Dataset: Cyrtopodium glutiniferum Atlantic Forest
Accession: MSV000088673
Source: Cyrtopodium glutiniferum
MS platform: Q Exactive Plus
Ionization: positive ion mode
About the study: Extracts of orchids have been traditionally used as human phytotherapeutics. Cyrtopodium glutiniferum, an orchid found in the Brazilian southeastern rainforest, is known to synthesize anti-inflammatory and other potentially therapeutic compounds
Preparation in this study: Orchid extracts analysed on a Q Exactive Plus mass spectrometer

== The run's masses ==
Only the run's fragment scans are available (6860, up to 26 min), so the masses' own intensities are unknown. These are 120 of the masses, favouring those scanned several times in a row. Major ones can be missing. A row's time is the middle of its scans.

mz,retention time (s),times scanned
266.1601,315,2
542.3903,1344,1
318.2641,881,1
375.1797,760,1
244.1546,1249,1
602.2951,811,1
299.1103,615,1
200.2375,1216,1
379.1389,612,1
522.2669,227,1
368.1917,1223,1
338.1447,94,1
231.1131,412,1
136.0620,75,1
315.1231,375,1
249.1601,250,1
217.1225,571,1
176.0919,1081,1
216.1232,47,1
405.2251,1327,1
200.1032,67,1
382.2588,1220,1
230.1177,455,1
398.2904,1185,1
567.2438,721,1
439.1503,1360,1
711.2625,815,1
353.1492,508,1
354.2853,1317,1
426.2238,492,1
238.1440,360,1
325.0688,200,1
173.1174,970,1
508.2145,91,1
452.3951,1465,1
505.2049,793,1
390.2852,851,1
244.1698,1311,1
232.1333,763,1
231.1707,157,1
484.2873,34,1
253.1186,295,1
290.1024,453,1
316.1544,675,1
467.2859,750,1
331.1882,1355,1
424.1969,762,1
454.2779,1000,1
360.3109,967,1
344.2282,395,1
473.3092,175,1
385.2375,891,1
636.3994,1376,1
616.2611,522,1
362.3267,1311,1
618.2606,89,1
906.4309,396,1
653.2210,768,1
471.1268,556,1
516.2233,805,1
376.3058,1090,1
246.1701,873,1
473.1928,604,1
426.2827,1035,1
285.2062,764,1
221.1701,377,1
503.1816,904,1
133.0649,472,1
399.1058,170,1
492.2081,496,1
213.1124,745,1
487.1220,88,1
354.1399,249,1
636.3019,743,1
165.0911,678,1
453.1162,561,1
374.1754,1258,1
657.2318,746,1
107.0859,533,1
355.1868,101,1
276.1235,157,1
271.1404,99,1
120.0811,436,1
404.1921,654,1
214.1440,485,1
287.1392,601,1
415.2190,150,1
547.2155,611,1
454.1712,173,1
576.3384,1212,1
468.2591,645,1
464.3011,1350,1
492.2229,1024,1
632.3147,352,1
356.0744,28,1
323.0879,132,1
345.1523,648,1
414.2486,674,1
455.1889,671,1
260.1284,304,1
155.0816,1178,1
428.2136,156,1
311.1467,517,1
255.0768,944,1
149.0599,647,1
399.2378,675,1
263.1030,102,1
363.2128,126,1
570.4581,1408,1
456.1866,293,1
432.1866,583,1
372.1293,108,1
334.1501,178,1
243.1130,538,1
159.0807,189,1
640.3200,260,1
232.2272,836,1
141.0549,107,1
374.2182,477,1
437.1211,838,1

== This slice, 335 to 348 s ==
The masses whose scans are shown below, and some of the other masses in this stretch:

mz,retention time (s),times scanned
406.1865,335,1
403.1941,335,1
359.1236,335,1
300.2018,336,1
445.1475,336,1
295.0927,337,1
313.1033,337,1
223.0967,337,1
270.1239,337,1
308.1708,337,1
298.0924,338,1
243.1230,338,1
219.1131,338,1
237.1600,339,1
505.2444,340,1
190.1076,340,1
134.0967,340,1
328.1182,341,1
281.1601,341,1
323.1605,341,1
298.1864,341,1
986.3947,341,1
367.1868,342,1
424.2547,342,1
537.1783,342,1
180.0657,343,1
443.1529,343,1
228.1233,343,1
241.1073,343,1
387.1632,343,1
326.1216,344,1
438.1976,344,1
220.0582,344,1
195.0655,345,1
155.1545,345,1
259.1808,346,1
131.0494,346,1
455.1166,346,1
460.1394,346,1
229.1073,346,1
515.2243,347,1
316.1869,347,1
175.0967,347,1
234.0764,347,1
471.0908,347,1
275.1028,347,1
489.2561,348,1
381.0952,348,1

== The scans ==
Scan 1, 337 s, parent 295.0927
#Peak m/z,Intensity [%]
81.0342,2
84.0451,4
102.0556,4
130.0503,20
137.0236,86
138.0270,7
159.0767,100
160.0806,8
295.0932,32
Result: Best ion formula, uncertain: C13H15N2O6+. Confidence 0.86.
Peaks:
- 295.0932 precursor
- 159.0767 C6H11N2O3+
- 137.0236 C7H5O3+
- 130.0503 C5H8NO3+

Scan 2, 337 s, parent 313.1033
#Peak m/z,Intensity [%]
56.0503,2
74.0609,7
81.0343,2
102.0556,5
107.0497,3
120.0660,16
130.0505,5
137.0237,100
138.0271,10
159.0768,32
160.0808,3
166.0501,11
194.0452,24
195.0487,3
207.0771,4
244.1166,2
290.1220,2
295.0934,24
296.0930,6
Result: [M+H]+ of C13H16N2O7; a weak lead is CC(O)C(NC(=O)CNC(=O)c1cccc(O)c1O)C(=O)O or something close to it. Confidence 0.52. Class: Carboxylic acids and derivatives.
Ranked candidates for C13H16N2O7 [M+H]+:
- CC(O)C(NC(=O)CNC(=O)c1cccc(O)c1O)C(=O)O (0.46)
- something else (0.54)
Peaks:
- 295.0934 C13H15N2O6+ (H2O lost)
- 207.0771 C10H11N2O3+
- 194.0452 C9H8NO4+
- 166.0501 C8H8NO3+
- 159.0768 C6H11N2O3+
- 137.0237 C7H5O3+
- 130.0505 C5H8NO3+
- 120.0660 C4H10NO3+
- 102.0556 C4H8NO2+
- 74.0609 C3H8NO+

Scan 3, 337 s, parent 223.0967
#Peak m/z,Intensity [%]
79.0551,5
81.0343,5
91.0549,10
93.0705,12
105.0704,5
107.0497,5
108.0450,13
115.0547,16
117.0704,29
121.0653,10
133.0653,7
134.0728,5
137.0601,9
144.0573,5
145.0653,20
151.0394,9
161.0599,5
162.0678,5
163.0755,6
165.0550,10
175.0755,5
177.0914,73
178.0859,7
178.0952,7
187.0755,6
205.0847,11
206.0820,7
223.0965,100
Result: Ion C12H15O4+, likely [M+H]+ of C12H14O4; structure open. Confidence 0.94.
Peaks:
- 223.0965 precursor
- 187.0755 C12H11O2+ (2 H2O lost)
- 177.0914 C11H13O2+ (CH2O2 lost)
- 175.0755 C11H11O2+ (CH4O2 lost)
- 165.0550 C9H9O3+ (C3H6O lost)
- 163.0755 C10H11O2+ (C2H4O2 lost)
- 161.0599 C10H9O2+ (C2H6O2 lost)
- 151.0394 C8H7O3+ (C4H8O lost)
- 145.0653 C10H9O+ (C2H6O3 lost)
- 137.0601 C8H9O2+ (C4H6O2 lost)
- 133.0653 C9H9O+ (C3H6O3 lost)
- 121.0653 C8H9O+
- 117.0704 C9H9+
- 115.0547 C9H7+
- 107.0497 C7H7O+
- 105.0704 C8H9+
- 93.0705 C7H9+
- 91.0549 C7H7+
- 81.0343 C5H5O+
- 79.0551 C6H7+

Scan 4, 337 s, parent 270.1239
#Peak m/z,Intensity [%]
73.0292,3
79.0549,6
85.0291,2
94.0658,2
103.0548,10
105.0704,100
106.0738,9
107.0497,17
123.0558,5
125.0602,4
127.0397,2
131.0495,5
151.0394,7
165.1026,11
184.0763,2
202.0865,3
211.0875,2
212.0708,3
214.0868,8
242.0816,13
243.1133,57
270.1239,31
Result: Composition C15H16N3O2+; not identified further. Confidence 0.99.
Peaks:
- 270.1239 precursor
- 243.1133 C14H15N2O2+ (HCN lost)
- 214.0868 C13H12NO2+ (C2H4N2 lost)
- 165.1026 C9H13N2O+
- 131.0495 C9H7O+
- 123.0558 C6H7N2O+
- 107.0497 C7H7O+
- 105.0704 C8H9+
- 103.0548 C8H7+
- 79.0549 C6H7+

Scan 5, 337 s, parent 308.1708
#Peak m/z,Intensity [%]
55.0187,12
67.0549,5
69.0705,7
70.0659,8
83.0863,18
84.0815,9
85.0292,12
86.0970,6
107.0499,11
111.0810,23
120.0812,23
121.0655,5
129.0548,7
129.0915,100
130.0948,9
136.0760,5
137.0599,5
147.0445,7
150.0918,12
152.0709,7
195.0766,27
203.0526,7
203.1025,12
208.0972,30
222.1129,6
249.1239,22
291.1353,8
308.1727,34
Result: Composition C13H26NO7+; not identified further. Confidence 0.99.
Peaks:
- 308.1727 precursor
- 222.1129 C12H16NO3+
- 208.0972 C11H14NO3+
- 152.0709 C8H10NO2+
- 150.0918 C9H12NO+
- 147.0445 C9H7O2+
- 137.0599 C8H9O2+
- 129.0915 C7H13O2+
- 129.0548 C6H9O3+
- 121.0655 C8H9O+
- 111.0810 C7H11O+
- 107.0499 C7H7O+
- 85.0292 C4H5O2+
- 83.0863 C6H11+
- 69.0705 C5H9+
- 67.0549 C5H7+
- 55.0187 C3H3O+

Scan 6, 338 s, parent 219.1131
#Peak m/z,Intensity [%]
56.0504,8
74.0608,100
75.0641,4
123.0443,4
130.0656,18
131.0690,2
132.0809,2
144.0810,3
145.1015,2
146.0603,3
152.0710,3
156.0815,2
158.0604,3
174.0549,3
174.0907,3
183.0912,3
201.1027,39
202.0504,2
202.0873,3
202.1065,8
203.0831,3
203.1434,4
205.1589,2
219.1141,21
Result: Ion C12H15N2O2+, likely [M+H]+ of C12H14N2O2; structure open. Confidence 0.99.
Ranked candidates for C12H14N2O2 [M+H]+:
- 2-(2-hydroxyethylamino)-1-(1H-indol-3-yl)ethanone, O=C(CNCCO)c1c[nH]c2ccccc12 (0.37)
- something else (0.63)
Peaks:
- 219.1141 precursor
- 201.1027 C12H13N2O+ (H2O lost)
- 130.0656 C9H8N+ (C3H7NO2 lost)
- 74.0608 C3H8NO+
- 56.0504 C3H6N+

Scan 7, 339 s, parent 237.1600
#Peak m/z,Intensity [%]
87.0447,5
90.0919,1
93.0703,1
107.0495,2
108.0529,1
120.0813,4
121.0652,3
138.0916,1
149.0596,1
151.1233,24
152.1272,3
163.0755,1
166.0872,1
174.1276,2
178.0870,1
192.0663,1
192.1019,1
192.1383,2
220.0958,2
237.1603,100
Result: Composition C13H21N2O2+; not identified further. Confidence 0.98.
Peaks:
- 237.1603 precursor
- 192.1383 C12H18NO+ (CH3NO lost)
- 192.1019 C11H14NO2+ (C2H7N lost)
- 178.0870 C10H12NO2+ (C3H9N lost)
- 174.1276 C12H16N+ (CH5NO2 lost)
- 151.1233 C9H15N2+ (C4H6O2 lost)
- 121.0652 C8H9O+
- 120.0813 C8H10N+
- 107.0495 C7H7O+
- 90.0919 C4H12NO+
- 87.0447 C4H7O2+

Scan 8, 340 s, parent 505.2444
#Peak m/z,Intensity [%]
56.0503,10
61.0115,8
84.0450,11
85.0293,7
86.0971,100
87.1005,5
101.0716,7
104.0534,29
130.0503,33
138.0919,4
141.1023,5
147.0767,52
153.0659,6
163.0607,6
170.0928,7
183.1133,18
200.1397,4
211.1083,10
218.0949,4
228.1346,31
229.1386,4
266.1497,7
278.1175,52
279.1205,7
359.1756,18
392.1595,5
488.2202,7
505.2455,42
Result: Ion C20H37N6O7S+, likely [M+H]+ of C20H36N6O7S; structure open. Confidence 1.00. Class: Polypeptides.
Ranked candidates for C20H36N6O7S [M+H]+:
- CSCCC(NC(=O)C(CC(N)=O)NC(=O)C(N)CC(C)C)C(=O)NC(CCC(N)=O)C(=O)O (in silico) (0.16)
- something else (0.84)
Peaks:
- 505.2455 precursor
- 488.2202 C20H34N5O7S+ (NH3 lost)
- 359.1756 C15H27N4O4S+
- 278.1175 C10H20N3O4S+
- 228.1346 C10H18N3O3+
- 211.1083 C10H15N2O3+
- 200.1397 C9H18N3O2+
- 183.1133 C9H15N2O2+
- 170.0928 C7H12N3O2+
- 163.0607 C6H11O5+
- 153.0659 C7H9N2O2+
- 147.0767 C5H11N2O3+
- 141.1023 C7H13N2O+
- 130.0503 C5H8NO3+
- 104.0534 C4H10NS+
- 101.0716 C4H9N2O+
- 86.0971 C5H12N+
- 85.0293 C4H5O2+
- 84.0450 C4H6NO+
- 61.0115 C2H5S+
- 56.0503 C3H6N+

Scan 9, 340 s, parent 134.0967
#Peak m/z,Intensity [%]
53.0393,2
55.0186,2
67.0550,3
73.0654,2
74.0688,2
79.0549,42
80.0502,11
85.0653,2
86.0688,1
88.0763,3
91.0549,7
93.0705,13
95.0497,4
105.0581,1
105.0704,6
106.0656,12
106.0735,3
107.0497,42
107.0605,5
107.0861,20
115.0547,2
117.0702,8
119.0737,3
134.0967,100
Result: Composition C9H12N+; not identified further. Possibly formed in the source. Confidence 1.00.
Peaks:
- 134.0967 precursor
- 117.0702 C9H9+ (NH3 lost)
- 107.0861 C8H11+ (HCN lost)
- 106.0656 C7H8N+ (C2H4 lost)
- 105.0704 C8H9+ (CH3N lost)
- 93.0705 C7H9+ (C2H3N lost)
- 91.0549 C7H7+ (C2H5N lost)
- 80.0502 C5H6N+ (C4H6 lost)
- 79.0549 C6H7+ (C3H5N lost)
- 67.0550 C5H7+ (C4H5N lost)
- 53.0393 C4H5+ (C5H7N lost)

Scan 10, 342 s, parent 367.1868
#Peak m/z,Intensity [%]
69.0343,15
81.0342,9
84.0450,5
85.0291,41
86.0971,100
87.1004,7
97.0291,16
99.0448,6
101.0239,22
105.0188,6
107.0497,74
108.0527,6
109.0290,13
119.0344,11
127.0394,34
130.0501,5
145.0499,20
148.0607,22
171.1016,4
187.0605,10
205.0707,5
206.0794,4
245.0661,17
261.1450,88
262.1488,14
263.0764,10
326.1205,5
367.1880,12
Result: Ion C18H27N2O6+, likely [M+H]+ of C18H26N2O6; structure open. Confidence 0.94. Class: Carboxylic acids and derivatives.
Peaks:
- 367.1880 precursor
- 261.1450 C11H21N2O5+
- 205.0707 C8H13O6+
- 187.0605 C8H11O5+
- 148.0607 C5H10NO4+
- 145.0499 C6H9O4+
- 130.0501 C5H8NO3+
- 127.0394 C6H7O3+
- 119.0344 C4H7O4+
- 109.0290 C6H5O2+
- 107.0497 C7H7O+
- 105.0188 C3H5O4+
- 101.0239 C4H5O3+
- 99.0448 C5H7O2+
- 97.0291 C5H5O2+
- 86.0971 C5H12N+
- 85.0291 C4H5O2+
- 84.0450 C4H6NO+
- 81.0342 C5H5O+
- 69.0343 C4H5O+

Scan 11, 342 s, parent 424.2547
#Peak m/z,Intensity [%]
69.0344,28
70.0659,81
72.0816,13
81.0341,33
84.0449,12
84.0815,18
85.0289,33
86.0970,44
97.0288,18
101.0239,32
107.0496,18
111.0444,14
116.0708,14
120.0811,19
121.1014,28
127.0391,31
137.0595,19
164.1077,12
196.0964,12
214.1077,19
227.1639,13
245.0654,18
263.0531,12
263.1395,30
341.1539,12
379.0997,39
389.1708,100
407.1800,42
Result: Small ions: 164.1077 C10H14NO+, 127.0391 C6H7O3+, 121.1014 C9H13+, 120.0811 C8H10N+, 116.0708 C5H10NO2+, 111.0444 C6H7O2+, 107.0496 C7H7O+, 101.0239 C4H5O3+, 97.0288 C5H5O2+, 86.0970 C5H12N+, 85.0289 C4H5O2+, 84.0815 C5H10N+, 84.0449 C4H6NO+, 81.0341 C5H5O+.

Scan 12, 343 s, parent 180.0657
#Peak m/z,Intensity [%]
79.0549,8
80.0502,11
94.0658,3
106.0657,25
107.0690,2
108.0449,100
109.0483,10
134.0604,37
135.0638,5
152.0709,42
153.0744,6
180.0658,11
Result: Composition C9H10NO3+; not identified further. Confidence 1.00.
Peaks:
- 180.0658 precursor
- 152.0709 C8H10NO2+ (CO lost)
- 134.0604 C8H8NO+ (CH2O2 lost)
- 108.0449 C6H6NO+ (C3H4O2 lost)
- 106.0657 C7H8N+ (C2H2O3 lost)
- 80.0502 C5H6N+
- 79.0549 C6H7+

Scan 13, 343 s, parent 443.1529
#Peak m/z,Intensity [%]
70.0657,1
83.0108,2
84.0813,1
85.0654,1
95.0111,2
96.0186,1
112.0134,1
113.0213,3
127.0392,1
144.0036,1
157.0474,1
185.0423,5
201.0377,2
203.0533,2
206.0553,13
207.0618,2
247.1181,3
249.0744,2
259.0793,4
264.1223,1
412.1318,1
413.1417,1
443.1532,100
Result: Ion C18H28NaO11+, likely [M+Na]+ of C18H28O11; structure open. Confidence 0.98.
Peaks:
- 443.1532 precursor
- 259.0793 C9H16NaO7+
- 249.0744 C11H14NaO5+
- 247.1181 C11H19O6+
- 206.0553 C9H11NaO4+•
- 203.0533 C6H12NaO6+
- 201.0377 C6H10NaO6+
- 185.0423 C6H10NaO5+
- 157.0474 C5H10NaO4+
- 127.0392 C6H7O3+
- 113.0213 C3H6NaO3+
- 95.0111 C3H4NaO2+
- 85.0654 C5H9O+
- 83.0108 C2H4NaO2+

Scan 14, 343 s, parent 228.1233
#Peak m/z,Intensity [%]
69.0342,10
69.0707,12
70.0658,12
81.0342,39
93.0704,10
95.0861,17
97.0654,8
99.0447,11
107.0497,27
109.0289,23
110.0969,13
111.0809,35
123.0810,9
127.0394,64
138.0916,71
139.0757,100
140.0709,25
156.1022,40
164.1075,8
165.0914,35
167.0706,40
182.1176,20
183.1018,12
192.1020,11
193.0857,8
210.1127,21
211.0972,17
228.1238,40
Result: Composition C11H18NO4+; not identified further. Confidence 0.99.
Peaks:
- 228.1238 precursor
- 211.0972 C11H15O4+ (NH3 lost)
- 210.1127 C11H16NO3+ (H2O lost)
- 192.1020 C11H14NO2+ (2 H2O lost)
- 183.1018 C10H15O3+ (CH3NO lost)
- 182.1176 C10H16NO2+ (CH2O2 lost)
- 167.0706 C9H11O3+ (C2H7NO lost)
- 165.0914 C10H13O2+ (CH5NO2 lost)
- 164.1075 C10H14NO+ (CH2O2 + H2O lost)
- 156.1022 C8H14NO2+ (C3H4O2 lost)
- 140.0709 C7H10NO2+ (C4H8O2 lost)
- 139.0757 C8H11O2+ (C3H7NO2 lost)
- 138.0916 C8H12NO+ (C3H6O3 lost)
- 127.0394 C6H7O3+
- 123.0810 C8H11O+
- 111.0809 C7H11O+
- 110.0969 C7H12N+
- 109.0289 C6H5O2+
- 107.0497 C7H7O+
- 99.0447 C5H7O2+
- 97.0654 C6H9O+
- 95.0861 C7H11+
- 93.0704 C7H9+
- 81.0342 C5H5O+
- 70.0658 C4H8N+
- 69.0707 C5H9+
- 69.0342 C4H5O+

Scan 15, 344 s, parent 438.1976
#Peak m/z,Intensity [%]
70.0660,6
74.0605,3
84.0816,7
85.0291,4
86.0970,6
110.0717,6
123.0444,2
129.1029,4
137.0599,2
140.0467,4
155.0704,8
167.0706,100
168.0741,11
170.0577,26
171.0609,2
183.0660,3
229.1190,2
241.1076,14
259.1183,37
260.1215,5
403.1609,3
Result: Elutes with scan 13, and the two masses fit one molecule, C18H28O11, as [M+Na]+ there and [M+NH4]+ here. That would make the ion C18H32NO11+.
Ranked candidates for C18H28O11 [M+NH4]+:
- COc1cc(CO)cc(OC)c1OC(CO)COC1OC(CO)C(O)C(O)C1O (in silico) (0.12)
- something else (0.88)
Peaks:
- 259.1183 C12H19O6+
- 241.1076 C12H17O5+
- 170.0577 C8H10O4+•
- 167.0706 C9H11O3+
- 155.0704 C8H11O3+
- 85.0291 C4H5O2+

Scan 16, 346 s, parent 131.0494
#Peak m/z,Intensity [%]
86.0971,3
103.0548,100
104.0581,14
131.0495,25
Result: Composition C9H7O+; not identified further. Confidence 1.00.
Peaks:
- 131.0495 precursor
- 103.0548 C8H7+ (CO lost)

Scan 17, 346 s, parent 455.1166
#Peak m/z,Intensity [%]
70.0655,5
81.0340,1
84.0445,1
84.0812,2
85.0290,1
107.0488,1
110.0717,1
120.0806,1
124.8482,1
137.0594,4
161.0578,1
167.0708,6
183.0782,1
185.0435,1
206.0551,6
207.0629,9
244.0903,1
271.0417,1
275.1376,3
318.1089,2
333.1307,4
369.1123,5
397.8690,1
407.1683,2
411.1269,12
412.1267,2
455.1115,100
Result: Small ions: 110.0717 C5H8N3+, 85.0290 C4H5O2+, 84.0812 C5H10N+, 84.0445 C4H6NO+, 81.0340 C5H5O+, 70.0655 C4H8N+.

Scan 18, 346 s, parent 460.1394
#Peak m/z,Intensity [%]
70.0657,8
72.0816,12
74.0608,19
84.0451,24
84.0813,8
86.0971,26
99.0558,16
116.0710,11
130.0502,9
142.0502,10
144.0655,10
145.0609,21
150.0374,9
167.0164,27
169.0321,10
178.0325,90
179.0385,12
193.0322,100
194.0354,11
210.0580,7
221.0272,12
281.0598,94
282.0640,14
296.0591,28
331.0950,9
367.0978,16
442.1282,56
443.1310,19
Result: Ranked ion formulas (unconfirmed): C18H26N3O9S+ 0.30. Small ions: 145.0609 C5H9N2O3+, 142.0502 C6H8NO3+, 130.0502 C5H8NO3+, 116.0710 C5H10NO2+, 99.0558 C4H7N2O+, 86.0971 C5H12N+, 84.0813 C5H10N+, 84.0451 C4H6NO+, 74.0608 C3H8NO+, 72.0816 C4H10N+, 70.0657 C4H8N+.

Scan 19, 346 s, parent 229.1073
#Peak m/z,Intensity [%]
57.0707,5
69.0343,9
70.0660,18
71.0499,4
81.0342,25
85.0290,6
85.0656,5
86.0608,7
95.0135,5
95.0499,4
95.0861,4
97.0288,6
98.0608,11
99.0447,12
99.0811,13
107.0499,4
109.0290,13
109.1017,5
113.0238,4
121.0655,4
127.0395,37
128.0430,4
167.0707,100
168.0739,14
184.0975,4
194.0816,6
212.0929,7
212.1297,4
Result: Small ions: 127.0395 C6H7O3+, 109.1017 C8H13+, 109.0290 C6H5O2+, 99.0811 C6H11O+, 99.0447 C5H7O2+, 98.0608 C5H8NO+, 97.0288 C5H5O2+, 86.0608 C4H8NO+, 85.0290 C4H5O2+, 81.0342 C5H5O+, 69.0343 C4H5O+.

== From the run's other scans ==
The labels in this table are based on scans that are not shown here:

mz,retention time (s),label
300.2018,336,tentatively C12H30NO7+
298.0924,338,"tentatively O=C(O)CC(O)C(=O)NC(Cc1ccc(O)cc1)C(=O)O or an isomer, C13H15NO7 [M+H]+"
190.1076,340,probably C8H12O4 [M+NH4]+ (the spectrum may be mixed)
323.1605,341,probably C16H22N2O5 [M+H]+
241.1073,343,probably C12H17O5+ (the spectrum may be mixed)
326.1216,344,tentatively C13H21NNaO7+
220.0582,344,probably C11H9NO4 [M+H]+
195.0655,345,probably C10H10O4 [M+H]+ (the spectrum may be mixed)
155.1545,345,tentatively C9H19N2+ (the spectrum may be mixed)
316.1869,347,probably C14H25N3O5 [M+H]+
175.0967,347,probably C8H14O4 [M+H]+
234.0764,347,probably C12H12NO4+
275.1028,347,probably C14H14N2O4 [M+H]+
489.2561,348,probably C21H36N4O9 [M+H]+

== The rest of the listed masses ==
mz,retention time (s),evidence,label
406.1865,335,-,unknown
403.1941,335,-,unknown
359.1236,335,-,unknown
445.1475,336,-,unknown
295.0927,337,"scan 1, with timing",probably [M+H-H2O]+ of the molecule that gives 313.1033 (tentatively CC(O)C(NC(=O)CNC(=O)c1cccc(O)c1O)C(=O)O or an isomer)
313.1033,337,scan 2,"tentatively CC(O)C(NC(=O)CNC(=O)c1cccc(O)c1O)C(=O)O or an isomer, C13H16N2O7 [M+H]+"
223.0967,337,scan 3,probably C12H14O4 [M+H]+
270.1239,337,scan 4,C15H16N3O2+
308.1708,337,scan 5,C13H26NO7+
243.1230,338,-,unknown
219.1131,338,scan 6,probably C12H14N2O2 [M+H]+
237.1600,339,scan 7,C13H21N2O2+
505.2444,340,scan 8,probably C20H36N6O7S [M+H]+
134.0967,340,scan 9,C9H12N+
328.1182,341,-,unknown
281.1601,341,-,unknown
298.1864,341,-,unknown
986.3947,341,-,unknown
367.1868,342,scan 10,probably C18H26N2O6 [M+H]+
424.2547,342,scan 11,unknown
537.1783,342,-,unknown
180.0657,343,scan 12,C9H10NO3+
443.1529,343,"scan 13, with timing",probably [M+Na]+ of the molecule that gives 438.1976 (C18H28O11)
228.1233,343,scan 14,C11H18NO4+
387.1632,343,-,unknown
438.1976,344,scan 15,probably C18H28O11 [M+NH4]+
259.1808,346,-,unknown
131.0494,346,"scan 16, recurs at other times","C9H7O+ (perhaps background, or a peak's tail)"
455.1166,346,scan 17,unknown
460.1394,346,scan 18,unknown
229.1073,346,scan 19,unknown
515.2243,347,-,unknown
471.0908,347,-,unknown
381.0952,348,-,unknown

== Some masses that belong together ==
- At 337 s, 2 masses probably come from one molecule, tentatively CC(O)C(NC(=O)CNC(=O)c1cccc(O)c1O)C(=O)O or an isomer (C13H16N2O7): 313.1033 [M+H]+ and 295.0927 [M+H-H2O]+.
- At 344 s, 2 masses probably come from one molecule, C18H28O11: 438.1976 [M+NH4]+ and 443.1529 [M+Na]+.